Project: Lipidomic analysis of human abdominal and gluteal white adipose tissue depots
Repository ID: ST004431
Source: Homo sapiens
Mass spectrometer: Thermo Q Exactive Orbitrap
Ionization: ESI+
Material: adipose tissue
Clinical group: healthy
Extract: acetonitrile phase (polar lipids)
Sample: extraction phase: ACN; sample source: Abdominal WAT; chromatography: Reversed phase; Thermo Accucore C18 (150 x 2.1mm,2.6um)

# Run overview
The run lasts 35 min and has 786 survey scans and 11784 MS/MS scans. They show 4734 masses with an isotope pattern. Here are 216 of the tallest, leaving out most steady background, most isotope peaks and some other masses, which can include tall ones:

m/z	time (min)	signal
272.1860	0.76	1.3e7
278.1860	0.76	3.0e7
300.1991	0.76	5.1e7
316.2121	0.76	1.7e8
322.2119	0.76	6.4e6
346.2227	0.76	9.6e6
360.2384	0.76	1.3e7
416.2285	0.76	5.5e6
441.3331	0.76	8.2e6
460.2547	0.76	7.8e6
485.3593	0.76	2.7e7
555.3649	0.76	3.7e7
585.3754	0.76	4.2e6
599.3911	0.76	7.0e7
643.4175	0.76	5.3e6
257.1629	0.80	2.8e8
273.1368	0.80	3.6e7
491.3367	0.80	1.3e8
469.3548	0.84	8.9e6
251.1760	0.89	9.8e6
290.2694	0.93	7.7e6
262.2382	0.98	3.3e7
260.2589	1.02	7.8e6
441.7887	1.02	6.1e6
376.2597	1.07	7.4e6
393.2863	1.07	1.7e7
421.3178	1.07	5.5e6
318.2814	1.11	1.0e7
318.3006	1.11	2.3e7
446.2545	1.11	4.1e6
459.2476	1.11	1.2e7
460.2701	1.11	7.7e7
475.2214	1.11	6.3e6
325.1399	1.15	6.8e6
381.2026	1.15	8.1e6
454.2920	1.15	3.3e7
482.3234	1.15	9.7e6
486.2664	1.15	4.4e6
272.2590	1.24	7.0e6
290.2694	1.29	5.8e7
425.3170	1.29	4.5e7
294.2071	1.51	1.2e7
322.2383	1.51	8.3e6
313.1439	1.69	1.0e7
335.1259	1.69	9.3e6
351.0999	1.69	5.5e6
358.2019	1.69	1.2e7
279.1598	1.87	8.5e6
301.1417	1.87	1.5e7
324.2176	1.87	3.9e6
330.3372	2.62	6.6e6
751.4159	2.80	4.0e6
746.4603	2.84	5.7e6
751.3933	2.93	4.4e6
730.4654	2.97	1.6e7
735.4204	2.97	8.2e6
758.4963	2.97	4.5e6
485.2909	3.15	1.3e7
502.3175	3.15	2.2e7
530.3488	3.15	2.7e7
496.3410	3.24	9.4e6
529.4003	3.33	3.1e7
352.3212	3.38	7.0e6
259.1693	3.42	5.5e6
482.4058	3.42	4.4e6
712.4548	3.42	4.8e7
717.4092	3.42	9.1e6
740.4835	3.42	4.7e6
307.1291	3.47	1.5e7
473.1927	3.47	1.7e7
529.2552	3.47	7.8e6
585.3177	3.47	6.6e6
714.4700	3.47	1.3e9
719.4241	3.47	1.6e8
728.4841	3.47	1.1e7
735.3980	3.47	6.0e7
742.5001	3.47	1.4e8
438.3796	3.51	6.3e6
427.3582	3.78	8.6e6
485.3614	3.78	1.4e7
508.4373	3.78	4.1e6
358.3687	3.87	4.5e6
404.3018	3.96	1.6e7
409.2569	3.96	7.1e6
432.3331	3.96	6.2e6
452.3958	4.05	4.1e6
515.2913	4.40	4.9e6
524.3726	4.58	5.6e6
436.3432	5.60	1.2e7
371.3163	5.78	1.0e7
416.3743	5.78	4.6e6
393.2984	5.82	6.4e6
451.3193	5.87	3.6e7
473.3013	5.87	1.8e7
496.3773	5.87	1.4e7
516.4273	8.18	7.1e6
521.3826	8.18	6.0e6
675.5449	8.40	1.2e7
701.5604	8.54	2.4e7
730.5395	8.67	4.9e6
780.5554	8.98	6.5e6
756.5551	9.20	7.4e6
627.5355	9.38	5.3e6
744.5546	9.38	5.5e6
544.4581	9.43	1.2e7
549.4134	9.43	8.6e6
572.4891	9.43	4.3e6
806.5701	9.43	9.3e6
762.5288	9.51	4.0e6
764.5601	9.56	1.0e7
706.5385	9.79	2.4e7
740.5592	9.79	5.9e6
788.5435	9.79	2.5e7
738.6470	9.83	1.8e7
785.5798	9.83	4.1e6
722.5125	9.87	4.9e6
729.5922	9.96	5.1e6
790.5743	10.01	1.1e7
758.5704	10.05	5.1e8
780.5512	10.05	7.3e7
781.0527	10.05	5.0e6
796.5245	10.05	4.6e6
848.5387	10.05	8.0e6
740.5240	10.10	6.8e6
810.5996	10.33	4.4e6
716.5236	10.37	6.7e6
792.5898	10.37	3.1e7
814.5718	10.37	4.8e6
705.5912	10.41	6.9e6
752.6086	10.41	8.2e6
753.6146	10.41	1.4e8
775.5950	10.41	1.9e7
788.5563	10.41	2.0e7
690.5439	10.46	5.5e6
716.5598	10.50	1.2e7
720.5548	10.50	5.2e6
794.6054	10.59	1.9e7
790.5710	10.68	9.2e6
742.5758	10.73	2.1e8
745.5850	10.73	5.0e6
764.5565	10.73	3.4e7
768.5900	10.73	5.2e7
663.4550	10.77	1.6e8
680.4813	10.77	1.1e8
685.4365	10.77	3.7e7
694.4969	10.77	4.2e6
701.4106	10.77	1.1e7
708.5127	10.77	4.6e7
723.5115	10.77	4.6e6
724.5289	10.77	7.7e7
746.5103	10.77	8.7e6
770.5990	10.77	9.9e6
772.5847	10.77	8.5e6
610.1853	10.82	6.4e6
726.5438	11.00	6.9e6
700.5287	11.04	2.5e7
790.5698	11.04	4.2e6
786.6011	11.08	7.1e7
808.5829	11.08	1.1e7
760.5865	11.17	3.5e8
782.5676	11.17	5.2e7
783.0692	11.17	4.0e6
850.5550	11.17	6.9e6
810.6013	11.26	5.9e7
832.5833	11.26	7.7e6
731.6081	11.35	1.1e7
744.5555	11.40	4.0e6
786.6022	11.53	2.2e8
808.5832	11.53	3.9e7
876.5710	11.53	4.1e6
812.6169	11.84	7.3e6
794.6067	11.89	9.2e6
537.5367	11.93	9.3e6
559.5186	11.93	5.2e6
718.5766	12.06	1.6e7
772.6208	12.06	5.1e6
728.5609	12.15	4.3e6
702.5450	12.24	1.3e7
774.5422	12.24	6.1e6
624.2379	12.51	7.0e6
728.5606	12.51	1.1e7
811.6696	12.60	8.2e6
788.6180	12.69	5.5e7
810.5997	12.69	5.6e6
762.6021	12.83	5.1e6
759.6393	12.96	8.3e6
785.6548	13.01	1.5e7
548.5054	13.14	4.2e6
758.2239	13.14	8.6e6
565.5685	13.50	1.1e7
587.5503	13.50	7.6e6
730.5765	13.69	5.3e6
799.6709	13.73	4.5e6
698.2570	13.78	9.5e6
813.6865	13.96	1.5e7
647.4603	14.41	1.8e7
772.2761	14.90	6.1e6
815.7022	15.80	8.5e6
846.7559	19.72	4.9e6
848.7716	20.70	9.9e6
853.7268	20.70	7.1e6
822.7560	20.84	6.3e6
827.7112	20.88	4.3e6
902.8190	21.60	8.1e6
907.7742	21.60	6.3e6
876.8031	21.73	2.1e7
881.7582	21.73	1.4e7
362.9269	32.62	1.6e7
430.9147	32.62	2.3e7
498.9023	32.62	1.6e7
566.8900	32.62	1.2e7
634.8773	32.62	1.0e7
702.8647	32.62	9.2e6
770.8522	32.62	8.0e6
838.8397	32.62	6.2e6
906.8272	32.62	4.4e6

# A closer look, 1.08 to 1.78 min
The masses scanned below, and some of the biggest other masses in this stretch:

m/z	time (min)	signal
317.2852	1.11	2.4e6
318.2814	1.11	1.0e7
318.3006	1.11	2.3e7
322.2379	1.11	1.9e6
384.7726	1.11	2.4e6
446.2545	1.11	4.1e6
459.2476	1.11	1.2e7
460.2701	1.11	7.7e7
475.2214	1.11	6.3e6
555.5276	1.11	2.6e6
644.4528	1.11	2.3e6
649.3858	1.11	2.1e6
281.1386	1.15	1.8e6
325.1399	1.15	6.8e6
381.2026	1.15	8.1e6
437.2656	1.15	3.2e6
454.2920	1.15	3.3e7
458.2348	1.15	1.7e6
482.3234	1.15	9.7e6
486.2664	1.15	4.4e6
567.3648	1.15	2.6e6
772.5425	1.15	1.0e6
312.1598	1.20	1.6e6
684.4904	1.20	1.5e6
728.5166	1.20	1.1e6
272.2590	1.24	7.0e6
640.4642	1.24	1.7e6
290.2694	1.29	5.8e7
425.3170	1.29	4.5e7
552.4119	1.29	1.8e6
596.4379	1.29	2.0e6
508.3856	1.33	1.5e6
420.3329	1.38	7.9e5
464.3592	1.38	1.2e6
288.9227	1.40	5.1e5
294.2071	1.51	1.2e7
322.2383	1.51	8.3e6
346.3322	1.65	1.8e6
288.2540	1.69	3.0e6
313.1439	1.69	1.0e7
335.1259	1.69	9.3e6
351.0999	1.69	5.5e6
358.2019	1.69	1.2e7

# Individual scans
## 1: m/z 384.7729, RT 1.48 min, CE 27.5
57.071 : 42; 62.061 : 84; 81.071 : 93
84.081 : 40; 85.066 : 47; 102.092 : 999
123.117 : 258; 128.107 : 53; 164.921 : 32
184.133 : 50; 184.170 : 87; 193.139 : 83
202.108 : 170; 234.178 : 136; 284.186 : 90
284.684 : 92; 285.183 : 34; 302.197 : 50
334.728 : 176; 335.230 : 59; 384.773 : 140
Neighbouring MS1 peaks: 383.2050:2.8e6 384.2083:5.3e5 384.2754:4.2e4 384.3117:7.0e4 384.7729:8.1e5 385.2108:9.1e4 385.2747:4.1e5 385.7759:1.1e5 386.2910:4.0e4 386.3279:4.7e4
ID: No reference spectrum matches. No confident formula. Fragments with one fitting formula: 128.107 C7H14NO+, 123.117 C9H15+, 102.092 C5H12NO+, 81.071 C6H9+.

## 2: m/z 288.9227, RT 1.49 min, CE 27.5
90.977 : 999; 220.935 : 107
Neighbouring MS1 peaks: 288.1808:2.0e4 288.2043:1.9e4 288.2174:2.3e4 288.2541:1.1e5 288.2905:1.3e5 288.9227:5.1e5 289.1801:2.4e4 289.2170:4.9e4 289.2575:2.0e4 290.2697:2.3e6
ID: Likely inorganic or metal-containing ion. A better scan would help confirm this.

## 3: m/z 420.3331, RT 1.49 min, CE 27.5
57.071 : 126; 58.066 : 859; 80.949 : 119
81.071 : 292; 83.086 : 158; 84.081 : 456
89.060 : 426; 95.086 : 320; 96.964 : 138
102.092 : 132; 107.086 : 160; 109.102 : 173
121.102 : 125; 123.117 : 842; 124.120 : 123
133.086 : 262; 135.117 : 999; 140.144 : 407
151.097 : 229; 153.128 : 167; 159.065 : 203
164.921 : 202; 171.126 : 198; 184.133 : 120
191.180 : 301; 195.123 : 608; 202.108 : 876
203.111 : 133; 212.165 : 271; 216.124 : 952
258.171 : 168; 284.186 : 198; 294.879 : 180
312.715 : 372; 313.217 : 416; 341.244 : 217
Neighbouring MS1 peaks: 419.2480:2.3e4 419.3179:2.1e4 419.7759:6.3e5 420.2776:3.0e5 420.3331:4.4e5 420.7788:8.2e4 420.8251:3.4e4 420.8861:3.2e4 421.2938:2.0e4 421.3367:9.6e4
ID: Tentative composition C22H46NO6+. This spectrum alone may not be enough to confirm it.
Peaks:
  216.124: C10H18NO4+
  212.165: C12H22NO2+
  202.108: C9H16NO4+
  195.123: C8H19O5+
  191.180: C14H23+
  184.133: C10H18NO2+
  159.065: C7H11O4+
  153.128: C10H17O+
  151.097: C6H15O4+
  135.117: C10H15+
  123.117: C9H15+
  121.102: C9H13+
  109.102: C8H13+
  107.086: C8H11+
  95.086: C7H11+
  83.086: C6H11+
  81.071: C6H9+
  57.071: C4H9+

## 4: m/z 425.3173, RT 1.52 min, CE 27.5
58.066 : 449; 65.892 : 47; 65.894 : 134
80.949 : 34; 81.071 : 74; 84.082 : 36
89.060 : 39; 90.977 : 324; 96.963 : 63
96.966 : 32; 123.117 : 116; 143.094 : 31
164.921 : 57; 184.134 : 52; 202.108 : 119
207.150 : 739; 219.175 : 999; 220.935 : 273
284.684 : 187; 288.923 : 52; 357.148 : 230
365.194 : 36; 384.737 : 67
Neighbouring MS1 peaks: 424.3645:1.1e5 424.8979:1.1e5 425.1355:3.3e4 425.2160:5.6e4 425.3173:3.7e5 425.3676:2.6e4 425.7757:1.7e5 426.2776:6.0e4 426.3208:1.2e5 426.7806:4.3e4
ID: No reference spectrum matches. No confident formula. Fragments with one fitting formula: 123.117 C9H15+, 81.071 C6H9+. The spectrum may be mixed.

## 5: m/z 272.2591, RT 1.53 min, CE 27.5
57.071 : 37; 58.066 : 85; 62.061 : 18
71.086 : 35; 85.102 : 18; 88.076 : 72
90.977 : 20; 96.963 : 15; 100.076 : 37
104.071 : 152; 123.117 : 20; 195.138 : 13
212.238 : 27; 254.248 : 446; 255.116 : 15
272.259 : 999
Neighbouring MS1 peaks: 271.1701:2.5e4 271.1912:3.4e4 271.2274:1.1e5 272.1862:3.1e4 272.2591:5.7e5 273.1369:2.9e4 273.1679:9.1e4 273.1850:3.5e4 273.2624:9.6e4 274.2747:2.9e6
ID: [M+H]+ of C16H33NO2; a weak lead is 2-(Dodecyldimethylammonio)acetate, CCCCCCCCCCCC[N+](C)(C)CC(=O)[O-] or something close to it.
Peaks:
  272.259: C16H34NO2+ (precursor)
  254.248: C16H32NO+ (loss of H2O)
  212.238: C14H30N+ (loss of C2H4O2)
  123.117: C9H15+
  104.071: C4H10NO2+
  100.076: C5H10NO+
  88.076: C4H10NO+
  71.086: C5H11+
  58.066: C3H8N+
  57.071: C4H9+

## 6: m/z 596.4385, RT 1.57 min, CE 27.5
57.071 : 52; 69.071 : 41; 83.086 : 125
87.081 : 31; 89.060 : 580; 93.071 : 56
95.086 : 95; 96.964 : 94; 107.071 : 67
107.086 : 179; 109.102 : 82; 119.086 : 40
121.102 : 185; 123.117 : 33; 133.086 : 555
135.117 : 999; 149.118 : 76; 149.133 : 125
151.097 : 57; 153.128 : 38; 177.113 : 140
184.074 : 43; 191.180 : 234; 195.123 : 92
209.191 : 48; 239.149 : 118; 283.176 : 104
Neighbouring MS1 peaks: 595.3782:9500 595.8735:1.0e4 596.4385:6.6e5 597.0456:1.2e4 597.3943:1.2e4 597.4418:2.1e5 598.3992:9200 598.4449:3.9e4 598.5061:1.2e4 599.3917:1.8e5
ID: Tentative composition C30H62NO10+.
Peaks:
  283.176: C12H27O7+
  239.149: C10H23O6+
  209.191: C14H25O+
  195.123: C8H19O5+
  191.180: C14H23+
  177.113: C8H17O4+
  151.097: C6H15O4+
  149.133: C11H17+
  149.118: C7H17O3+
  135.117: C10H15+
  133.086: C6H13O3+
  121.102: C9H13+
  109.102: C8H13+
  107.086: C8H11+
  107.071: C4H11O3+
  95.086: C7H11+
  93.071: C7H9+
  89.060: C4H9O2+
  83.086: C6H11+
  69.071: C5H9+
  57.071: C4H9+

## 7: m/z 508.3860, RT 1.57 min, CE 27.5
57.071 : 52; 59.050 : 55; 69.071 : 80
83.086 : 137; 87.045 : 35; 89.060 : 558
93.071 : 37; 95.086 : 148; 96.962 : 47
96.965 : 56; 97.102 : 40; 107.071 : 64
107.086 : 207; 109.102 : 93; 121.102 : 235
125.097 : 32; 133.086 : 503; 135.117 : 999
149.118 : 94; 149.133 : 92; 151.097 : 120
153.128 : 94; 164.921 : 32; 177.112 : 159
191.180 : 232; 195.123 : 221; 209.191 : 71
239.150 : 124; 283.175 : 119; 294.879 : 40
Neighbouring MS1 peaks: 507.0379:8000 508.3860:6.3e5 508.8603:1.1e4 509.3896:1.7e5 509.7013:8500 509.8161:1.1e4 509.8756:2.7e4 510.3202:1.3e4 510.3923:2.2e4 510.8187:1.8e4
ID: C26H54NO8+; most likely C26H50O8 as [M+NH4]+. No structure assigned.
Peaks:
  283.175: C12H27O7+
  239.150: C10H23O6+
  209.191: C14H25O+
  195.123: C8H19O5+
  191.180: C14H23+
  177.112: C8H17O4+
  153.128: C10H17O+
  151.097: C6H15O4+
  149.133: C11H17+
  149.118: C7H17O3+
  135.117: C10H15+
  133.086: C6H13O3+
  121.102: C9H13+
  109.102: C8H13+
  107.086: C8H11+
  107.071: C4H11O3+
  95.086: C7H11+
  89.060: C4H9O2+
  83.086: C6H11+
  69.071: C5H9+
  59.050: C3H7O+
  57.071: C4H9+

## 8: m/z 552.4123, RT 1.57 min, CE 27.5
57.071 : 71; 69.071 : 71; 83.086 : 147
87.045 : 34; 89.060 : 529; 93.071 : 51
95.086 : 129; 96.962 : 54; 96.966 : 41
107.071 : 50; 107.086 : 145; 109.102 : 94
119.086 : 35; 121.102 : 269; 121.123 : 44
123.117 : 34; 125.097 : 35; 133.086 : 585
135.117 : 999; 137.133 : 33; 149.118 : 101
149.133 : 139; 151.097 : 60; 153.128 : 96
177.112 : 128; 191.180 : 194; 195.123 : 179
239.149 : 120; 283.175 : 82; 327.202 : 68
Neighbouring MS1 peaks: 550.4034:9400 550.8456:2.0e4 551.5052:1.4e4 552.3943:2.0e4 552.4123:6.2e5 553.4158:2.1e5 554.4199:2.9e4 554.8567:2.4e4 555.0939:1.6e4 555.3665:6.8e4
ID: Tentative composition C28H58NO9+.
Peaks:
  327.202: C14H31O8+
  283.175: C12H27O7+
  239.149: C10H23O6+
  195.123: C8H19O5+
  191.180: C14H23+
  177.112: C8H17O4+
  153.128: C10H17O+
  151.097: C6H15O4+
  149.133: C11H17+
  149.118: C7H17O3+
  135.117: C10H15+
  133.086: C6H13O3+
  121.102: C9H13+
  109.102: C8H13+
  107.086: C8H11+
  107.071: C4H11O3+
  95.086: C7H11+
  93.071: C7H9+
  89.060: C4H9O2+
  83.086: C6H11+
  69.071: C5H9+
  57.071: C4H9+

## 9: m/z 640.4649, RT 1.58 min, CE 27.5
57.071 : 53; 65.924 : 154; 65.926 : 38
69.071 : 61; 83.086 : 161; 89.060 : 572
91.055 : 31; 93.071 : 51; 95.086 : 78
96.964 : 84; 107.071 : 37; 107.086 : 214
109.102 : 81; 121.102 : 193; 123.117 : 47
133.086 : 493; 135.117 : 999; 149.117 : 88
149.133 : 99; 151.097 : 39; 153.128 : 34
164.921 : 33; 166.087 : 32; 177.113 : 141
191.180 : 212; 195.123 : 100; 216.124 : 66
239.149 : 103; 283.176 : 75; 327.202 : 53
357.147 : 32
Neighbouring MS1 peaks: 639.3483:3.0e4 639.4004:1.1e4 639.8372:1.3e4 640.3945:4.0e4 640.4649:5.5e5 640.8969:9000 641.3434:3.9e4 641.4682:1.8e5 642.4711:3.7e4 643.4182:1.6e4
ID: Tentative composition C32H66NO11+. This spectrum alone may not be enough to confirm it.
Peaks:
  327.202: C14H31O8+
  283.176: C12H27O7+
  239.149: C10H23O6+
  216.124: C10H18NO4+
  195.123: C8H19O5+
  191.180: C14H23+
  177.113: C8H17O4+
  149.133: C11H17+
  149.117: C7H17O3+
  135.117: C10H15+
  133.086: C6H13O3+
  123.117: C9H15+
  121.102: C9H13+
  109.102: C8H13+
  107.086: C8H11+
  95.086: C7H11+
  93.071: C7H9+
  89.060: C4H9O2+
  83.086: C6H11+
  69.071: C5H9+
  57.071: C4H9+

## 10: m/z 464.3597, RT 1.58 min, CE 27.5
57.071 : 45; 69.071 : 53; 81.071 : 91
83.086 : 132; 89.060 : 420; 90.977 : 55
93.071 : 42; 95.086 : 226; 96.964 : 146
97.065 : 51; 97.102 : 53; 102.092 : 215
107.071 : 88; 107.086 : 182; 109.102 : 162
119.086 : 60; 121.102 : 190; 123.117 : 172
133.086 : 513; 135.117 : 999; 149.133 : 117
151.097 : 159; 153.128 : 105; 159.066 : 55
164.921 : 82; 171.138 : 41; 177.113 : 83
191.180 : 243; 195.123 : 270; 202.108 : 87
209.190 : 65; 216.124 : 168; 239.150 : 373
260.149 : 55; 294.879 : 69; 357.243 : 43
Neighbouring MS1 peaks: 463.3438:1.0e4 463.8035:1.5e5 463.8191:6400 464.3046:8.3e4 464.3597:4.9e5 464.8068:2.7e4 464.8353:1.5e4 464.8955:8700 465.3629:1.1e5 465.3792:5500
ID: Tentative composition C24H50NO7+. This spectrum alone may not be enough to confirm it.
Peaks:
  239.150: C10H23O6+
  216.124: C10H18NO4+
  209.190: C14H25O+
  202.108: C9H16NO4+
  195.123: C8H19O5+
  191.180: C14H23+
  171.138: C10H19O2+
  159.066: C7H11O4+
  153.128: C10H17O+
  151.097: C6H15O4+
  149.133: C11H17+
  135.117: C10H15+
  123.117: C9H15+
  121.102: C9H13+
  119.086: C9H11+
  109.102: C8H13+
  107.086: C8H11+
  107.071: C4H11O3+
  97.102: C7H13+
  97.065: C6H9O+
  95.086: C7H11+
  93.071: C7H9+
  83.086: C6H11+
  81.071: C6H9+
  69.071: C5H9+
  57.071: C4H9+

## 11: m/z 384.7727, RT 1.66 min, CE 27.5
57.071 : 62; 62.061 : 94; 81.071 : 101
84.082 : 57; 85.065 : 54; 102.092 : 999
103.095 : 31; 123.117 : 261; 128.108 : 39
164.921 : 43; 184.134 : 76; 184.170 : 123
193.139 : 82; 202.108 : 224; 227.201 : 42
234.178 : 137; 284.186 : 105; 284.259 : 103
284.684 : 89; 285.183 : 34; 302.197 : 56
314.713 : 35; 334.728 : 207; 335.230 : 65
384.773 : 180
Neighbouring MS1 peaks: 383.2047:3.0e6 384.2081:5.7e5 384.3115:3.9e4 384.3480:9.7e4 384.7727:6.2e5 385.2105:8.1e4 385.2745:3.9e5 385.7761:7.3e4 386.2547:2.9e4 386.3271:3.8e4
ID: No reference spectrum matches. No confident formula. Fragments with one fitting formula: 123.117 C9H15+, 102.092 C5H12NO+, 85.065 C5H9O+, 84.082 C5H10N+.

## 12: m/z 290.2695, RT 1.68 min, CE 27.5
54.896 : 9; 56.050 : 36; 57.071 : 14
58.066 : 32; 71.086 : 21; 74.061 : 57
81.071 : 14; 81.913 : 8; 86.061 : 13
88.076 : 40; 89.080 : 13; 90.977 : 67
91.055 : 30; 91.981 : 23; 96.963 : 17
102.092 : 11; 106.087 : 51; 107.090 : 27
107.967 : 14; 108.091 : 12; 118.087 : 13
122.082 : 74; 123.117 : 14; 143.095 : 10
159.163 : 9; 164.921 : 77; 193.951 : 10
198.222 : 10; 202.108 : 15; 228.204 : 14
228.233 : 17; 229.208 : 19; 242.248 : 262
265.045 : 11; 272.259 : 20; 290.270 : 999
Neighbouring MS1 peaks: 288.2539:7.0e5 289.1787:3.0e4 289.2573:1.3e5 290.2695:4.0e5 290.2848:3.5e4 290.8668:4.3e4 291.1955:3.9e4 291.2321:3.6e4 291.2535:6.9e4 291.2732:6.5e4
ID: Tentative composition C16H36NO3+.
Possible structures for C16H32O3 [M+NH4]+ (probability):
  16-hydroxypalmitic acid, O=C(O)CCCCCCCCCCCCCCCO 0.07
  hydroxyhexadecanoate, CCCCCCCCCCCCCCC(O)C(=O)O 0.04
  something else 0.89
Peaks:
  290.270: C16H36NO3+ (precursor)
  272.259: C16H34NO2+ (loss of H2O)
  242.248: C15H32NO+ (loss of CH4O2)
  228.233: C14H30NO+ (loss of C2H6O2)
  123.117: C9H15+
  122.082: C4H12NO3+
  118.087: C5H12NO2+
  106.087: C4H12NO2+
  102.092: C5H12NO+
  91.055: C7H7+
  88.076: C4H10NO+
  86.061: C4H8NO+
  81.071: C6H9+
  74.061: C3H8NO+
  71.086: C5H11+
  58.066: C3H8N+
  57.071: C4H9+
  56.050: C3H6N+

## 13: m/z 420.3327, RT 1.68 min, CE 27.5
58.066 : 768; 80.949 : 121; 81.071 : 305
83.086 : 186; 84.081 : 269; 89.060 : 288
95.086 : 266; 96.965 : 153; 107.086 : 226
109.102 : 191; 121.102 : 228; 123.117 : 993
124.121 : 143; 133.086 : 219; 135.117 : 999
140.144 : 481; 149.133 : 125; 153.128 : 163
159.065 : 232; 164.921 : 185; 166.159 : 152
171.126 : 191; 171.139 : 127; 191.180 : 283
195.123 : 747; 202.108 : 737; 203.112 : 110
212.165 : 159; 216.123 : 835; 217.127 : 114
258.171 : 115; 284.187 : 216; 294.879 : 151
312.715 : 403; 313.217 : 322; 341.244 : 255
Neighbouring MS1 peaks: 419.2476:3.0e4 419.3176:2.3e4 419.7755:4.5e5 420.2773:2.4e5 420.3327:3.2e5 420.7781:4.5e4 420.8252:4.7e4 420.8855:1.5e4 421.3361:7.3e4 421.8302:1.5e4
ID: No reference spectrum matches. Candidate ion formulas, none certain: C22H46NO6+ 0.77. If C22H46NO6+: assigned ions: 216.123 C10H18NO4+, 212.165 C12H22NO2+, 202.108 C9H16NO4+, 195.123 C8H19O5+, 191.180 C14H23+, 171.139 C10H19O2+, 166.159 C11H20N+, 159.065 C7H11O4+, 153.128 C10H17O+, 149.133 C11H17+, 135.117 C10H15+, 123.117 C9H15+, 121.102 C9H13+, 109.102 C8H13+, 107.086 C8H11+, 95.086 C7H11+, 83.086 C6H11+, 81.071 C6H9+. The spectrum may be mixed.

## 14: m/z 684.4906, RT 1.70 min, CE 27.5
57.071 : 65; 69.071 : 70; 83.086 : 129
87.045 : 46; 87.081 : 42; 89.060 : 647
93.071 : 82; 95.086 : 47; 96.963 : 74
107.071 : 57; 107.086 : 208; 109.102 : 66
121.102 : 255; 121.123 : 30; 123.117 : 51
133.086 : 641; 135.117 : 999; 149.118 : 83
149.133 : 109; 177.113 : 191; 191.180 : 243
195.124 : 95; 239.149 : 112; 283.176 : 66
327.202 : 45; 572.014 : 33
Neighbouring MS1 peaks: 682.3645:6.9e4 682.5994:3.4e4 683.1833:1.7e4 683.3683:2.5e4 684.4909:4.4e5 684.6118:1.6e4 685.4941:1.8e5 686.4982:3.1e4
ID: Tentative composition C34H70NO12+.
Possible structures for C34H66O12 [M+NH4]+ (probability):
  CC(C)CC(C)(C#CC(C)(CC(C)C)OCCOCCOCCOCCOCCO)OCCOCCOCCOCCOCCO 0.35
  something else 0.65
Peaks:
  327.202: C14H31O8+
  283.176: C12H27O7+
  239.149: C10H23O6+
  195.124: C8H19O5+
  191.180: C14H23+
  177.113: C8H17O4+
  149.133: C11H17+
  149.118: C7H17O3+
  135.117: C10H15+
  133.086: C6H13O3+
  123.117: C9H15+
  121.102: C9H13+
  109.102: C8H13+
  107.086: C8H11+
  107.071: C4H11O3+
  95.086: C7H11+
  93.071: C7H9+
  89.060: C4H9O2+
  87.081: C5H11O+
  87.045: C4H7O2+
  83.086: C6H11+
  69.071: C5H9+
  57.071: C4H9+

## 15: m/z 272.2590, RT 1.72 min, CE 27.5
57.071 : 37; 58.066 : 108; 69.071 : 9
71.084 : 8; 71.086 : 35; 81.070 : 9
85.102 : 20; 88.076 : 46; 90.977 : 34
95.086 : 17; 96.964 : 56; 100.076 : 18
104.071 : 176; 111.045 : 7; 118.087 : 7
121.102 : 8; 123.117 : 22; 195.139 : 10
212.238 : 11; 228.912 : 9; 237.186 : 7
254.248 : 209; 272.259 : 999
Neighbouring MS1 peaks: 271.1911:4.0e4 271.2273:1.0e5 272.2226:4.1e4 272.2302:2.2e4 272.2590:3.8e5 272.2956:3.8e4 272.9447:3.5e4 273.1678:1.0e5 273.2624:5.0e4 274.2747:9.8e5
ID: [M+H]+ of C16H33NO2; a weak lead is 2-(Dodecyldimethylammonio)acetate, CCCCCCCCCCCC[N+](C)(C)CC(=O)[O-] or something close to it.
Peaks:
  272.259: C16H34NO2+ (precursor)
  254.248: C16H32NO+ (loss of H2O)
  212.238: C14H30N+ (loss of C2H4O2)
  123.117: C9H15+
  121.102: C9H13+
  104.071: C4H10NO2+
  100.076: C5H10NO+
  95.086: C7H11+
  88.076: C4H10NO+
  85.102: C6H13+
  81.070: C6H9+
  71.086: C5H11+
  69.071: C5H9+
  58.066: C3H8N+
  57.071: C4H9+

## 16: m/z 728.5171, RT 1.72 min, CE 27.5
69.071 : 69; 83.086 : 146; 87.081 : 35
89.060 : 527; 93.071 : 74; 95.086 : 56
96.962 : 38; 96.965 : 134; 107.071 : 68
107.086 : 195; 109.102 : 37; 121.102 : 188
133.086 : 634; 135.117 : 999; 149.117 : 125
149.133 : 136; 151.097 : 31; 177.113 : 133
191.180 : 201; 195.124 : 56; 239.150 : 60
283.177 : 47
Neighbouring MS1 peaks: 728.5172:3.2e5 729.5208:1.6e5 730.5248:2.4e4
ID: Tentative composition C36H74NO13+. This spectrum alone may not be enough to confirm it.
Possible structures for C36H70O13 [M+NH4]+ (probability):
  CCCCCCCCCC(=O)OCCOCCOCCOCCOCCOCCOCCOCCOCCOCCOC(=O)CCCCC 0.12
  CCCCC(CC)C(=O)OCCOCCOCCOCCOCCOCCOCCOCCOCCOCCOC(=O)C(CC)CCCC 0.08
  CCCCCCCC(=O)OCCOCCOCCOCCOCCOCCOCCOCCOCCOCCOC(=O)C(CC)CCCC 0.04
  something else 0.76
Peaks:
  283.177: C12H27O7+
  239.150: C10H23O6+
  195.124: C8H19O5+
  191.180: C14H23+
  177.113: C8H17O4+
  149.133: C11H17+
  149.117: C7H17O3+
  135.117: C10H15+
  133.086: C6H13O3+
  121.102: C9H13+
  107.086: C8H11+
  107.071: C4H11O3+
  95.086: C7H11+
  93.071: C7H9+
  89.060: C4H9O2+
  83.086: C6H11+
  69.071: C5H9+

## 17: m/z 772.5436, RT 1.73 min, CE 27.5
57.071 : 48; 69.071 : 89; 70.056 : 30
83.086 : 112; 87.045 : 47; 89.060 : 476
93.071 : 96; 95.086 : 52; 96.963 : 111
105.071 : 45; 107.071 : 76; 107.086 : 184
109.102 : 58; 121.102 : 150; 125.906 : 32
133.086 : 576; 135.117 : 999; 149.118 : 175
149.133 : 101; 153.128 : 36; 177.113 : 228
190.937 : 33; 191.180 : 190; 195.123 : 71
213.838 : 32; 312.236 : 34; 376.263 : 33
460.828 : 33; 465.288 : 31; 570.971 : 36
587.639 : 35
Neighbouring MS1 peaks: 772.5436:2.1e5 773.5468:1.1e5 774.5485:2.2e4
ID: Tentative composition C38H78NO14+. This spectrum alone may not be enough to confirm it.
Peaks:
  195.123: C8H19O5+
  191.180: C14H23+
  177.113: C8H17O4+
  149.133: C11H17+
  149.118: C7H17O3+
  135.117: C10H15+
  133.086: C6H13O3+
  121.102: C9H13+
  109.102: C8H13+
  107.086: C8H11+
  107.071: C4H11O3+
  105.071: C8H9+
  95.086: C7H11+
  93.071: C7H9+
  89.060: C4H9O2+
  87.045: C4H7O2+
  83.086: C6H11+
  69.071: C5H9+
  57.071: C4H9+

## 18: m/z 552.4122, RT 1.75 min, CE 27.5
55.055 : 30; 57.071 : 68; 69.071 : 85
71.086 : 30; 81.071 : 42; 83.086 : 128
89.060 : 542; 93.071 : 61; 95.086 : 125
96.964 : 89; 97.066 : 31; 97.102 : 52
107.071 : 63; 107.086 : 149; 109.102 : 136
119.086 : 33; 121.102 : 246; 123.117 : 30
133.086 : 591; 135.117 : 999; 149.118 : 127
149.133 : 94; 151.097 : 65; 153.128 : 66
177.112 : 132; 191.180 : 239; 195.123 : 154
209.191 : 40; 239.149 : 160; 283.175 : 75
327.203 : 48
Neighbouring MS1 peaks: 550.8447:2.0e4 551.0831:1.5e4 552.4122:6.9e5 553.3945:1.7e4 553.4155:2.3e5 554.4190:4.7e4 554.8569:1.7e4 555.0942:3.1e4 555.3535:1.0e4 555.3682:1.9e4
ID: Tentative composition C28H58NO9+.
Peaks:
  327.203: C14H31O8+
  283.175: C12H27O7+
  239.149: C10H23O6+
  209.191: C14H25O+
  195.123: C8H19O5+
  191.180: C14H23+
  177.112: C8H17O4+
  153.128: C10H17O+
  151.097: C6H15O4+
  149.133: C11H17+
  149.118: C7H17O3+
  135.117: C10H15+
  133.086: C6H13O3+
  121.102: C9H13+
  109.102: C8H13+
  107.086: C8H11+
  107.071: C4H11O3+
  97.102: C7H13+
  95.086: C7H11+
  93.071: C7H9+
  89.060: C4H9O2+
  83.086: C6H11+
  81.071: C6H9+
  69.071: C5H9+
  57.071: C4H9+

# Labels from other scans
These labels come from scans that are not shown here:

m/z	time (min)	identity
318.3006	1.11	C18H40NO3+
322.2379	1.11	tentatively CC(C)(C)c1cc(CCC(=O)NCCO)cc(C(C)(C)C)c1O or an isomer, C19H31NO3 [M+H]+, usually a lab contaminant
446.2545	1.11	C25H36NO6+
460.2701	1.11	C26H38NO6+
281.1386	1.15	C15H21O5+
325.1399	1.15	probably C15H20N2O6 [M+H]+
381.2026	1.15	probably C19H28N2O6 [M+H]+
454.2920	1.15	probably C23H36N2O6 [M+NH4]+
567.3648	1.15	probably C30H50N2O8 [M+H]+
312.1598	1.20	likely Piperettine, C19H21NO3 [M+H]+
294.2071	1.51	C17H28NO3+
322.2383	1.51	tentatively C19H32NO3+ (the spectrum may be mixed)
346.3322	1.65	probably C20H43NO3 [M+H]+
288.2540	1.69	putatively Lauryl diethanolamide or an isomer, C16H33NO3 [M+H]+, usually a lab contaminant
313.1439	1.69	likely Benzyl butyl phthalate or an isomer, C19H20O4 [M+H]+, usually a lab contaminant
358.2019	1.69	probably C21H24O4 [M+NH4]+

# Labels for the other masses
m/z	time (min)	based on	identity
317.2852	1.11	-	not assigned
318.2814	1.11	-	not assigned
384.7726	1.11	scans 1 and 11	not assigned
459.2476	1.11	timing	probably [M+Na]+ of the molecule that gives 454.2920 (C23H36N2O6)
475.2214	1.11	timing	probably [M+K]+ of the molecule that gives 454.2920 (C23H36N2O6)
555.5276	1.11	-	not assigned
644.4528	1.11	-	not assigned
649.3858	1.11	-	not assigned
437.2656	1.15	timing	probably [M+H]+ of the molecule that gives 454.2920 (C23H36N2O6)
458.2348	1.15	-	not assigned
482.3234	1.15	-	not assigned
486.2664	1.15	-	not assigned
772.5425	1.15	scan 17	tentatively C38H78NO14+, in a PEG-type series, so probably a contaminant
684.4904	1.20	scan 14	tentatively C34H70NO12+, in a PEG-type series, so probably a contaminant
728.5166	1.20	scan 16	tentatively C36H74NO13+, in a PEG-type series, so probably a contaminant
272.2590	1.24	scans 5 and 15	tentatively 2-(Dodecyldimethylammonio)acetate or an isomer, C16H33NO2 [M+H]+, usually a lab contaminant
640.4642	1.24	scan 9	tentatively C32H66NO11+, in a PEG-type series, so probably a contaminant
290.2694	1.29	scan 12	tentatively C16H36NO3+
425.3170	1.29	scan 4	not assigned
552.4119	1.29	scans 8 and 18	tentatively C28H58NO9+, in a PEG-type series, so probably a contaminant
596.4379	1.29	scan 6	tentatively C30H62NO10+, in a PEG-type series, so probably a contaminant
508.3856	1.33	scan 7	probably C26H50O8 [M+NH4]+, in a PEG-type series, so probably a contaminant
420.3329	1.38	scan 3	tentatively C22H46NO6+, in a PEG-type series, so probably a contaminant
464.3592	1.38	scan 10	tentatively C24H50NO7+, in a PEG-type series, so probably a contaminant
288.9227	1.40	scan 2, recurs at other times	probably an inorganic or metal-containing ion (perhaps background, or a peak's tail)
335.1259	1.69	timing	probably [M+Na]+ of the molecule that gives 313.1439 (likely Benzyl butyl phthalate or an isomer), usually a lab contaminant
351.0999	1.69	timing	probably [M+K]+ of the molecule that gives 313.1439 (likely Benzyl butyl phthalate or an isomer), usually a lab contaminant

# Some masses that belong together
- At 1.15 min, 4 masses probably come from one molecule, C23H36N2O6: 454.2920 [M+NH4]+, 437.2656 [M+H]+, 459.2476 [M+Na]+ and 475.2214 [M+K]+.
- At 1.69 min, 3 masses probably come from one molecule, likely Benzyl butyl phthalate or an isomer (C19H20O4), usually a lab contaminant: 313.1439 [M+H]+, 335.1259 [M+Na]+ and 351.0999 [M+K]+.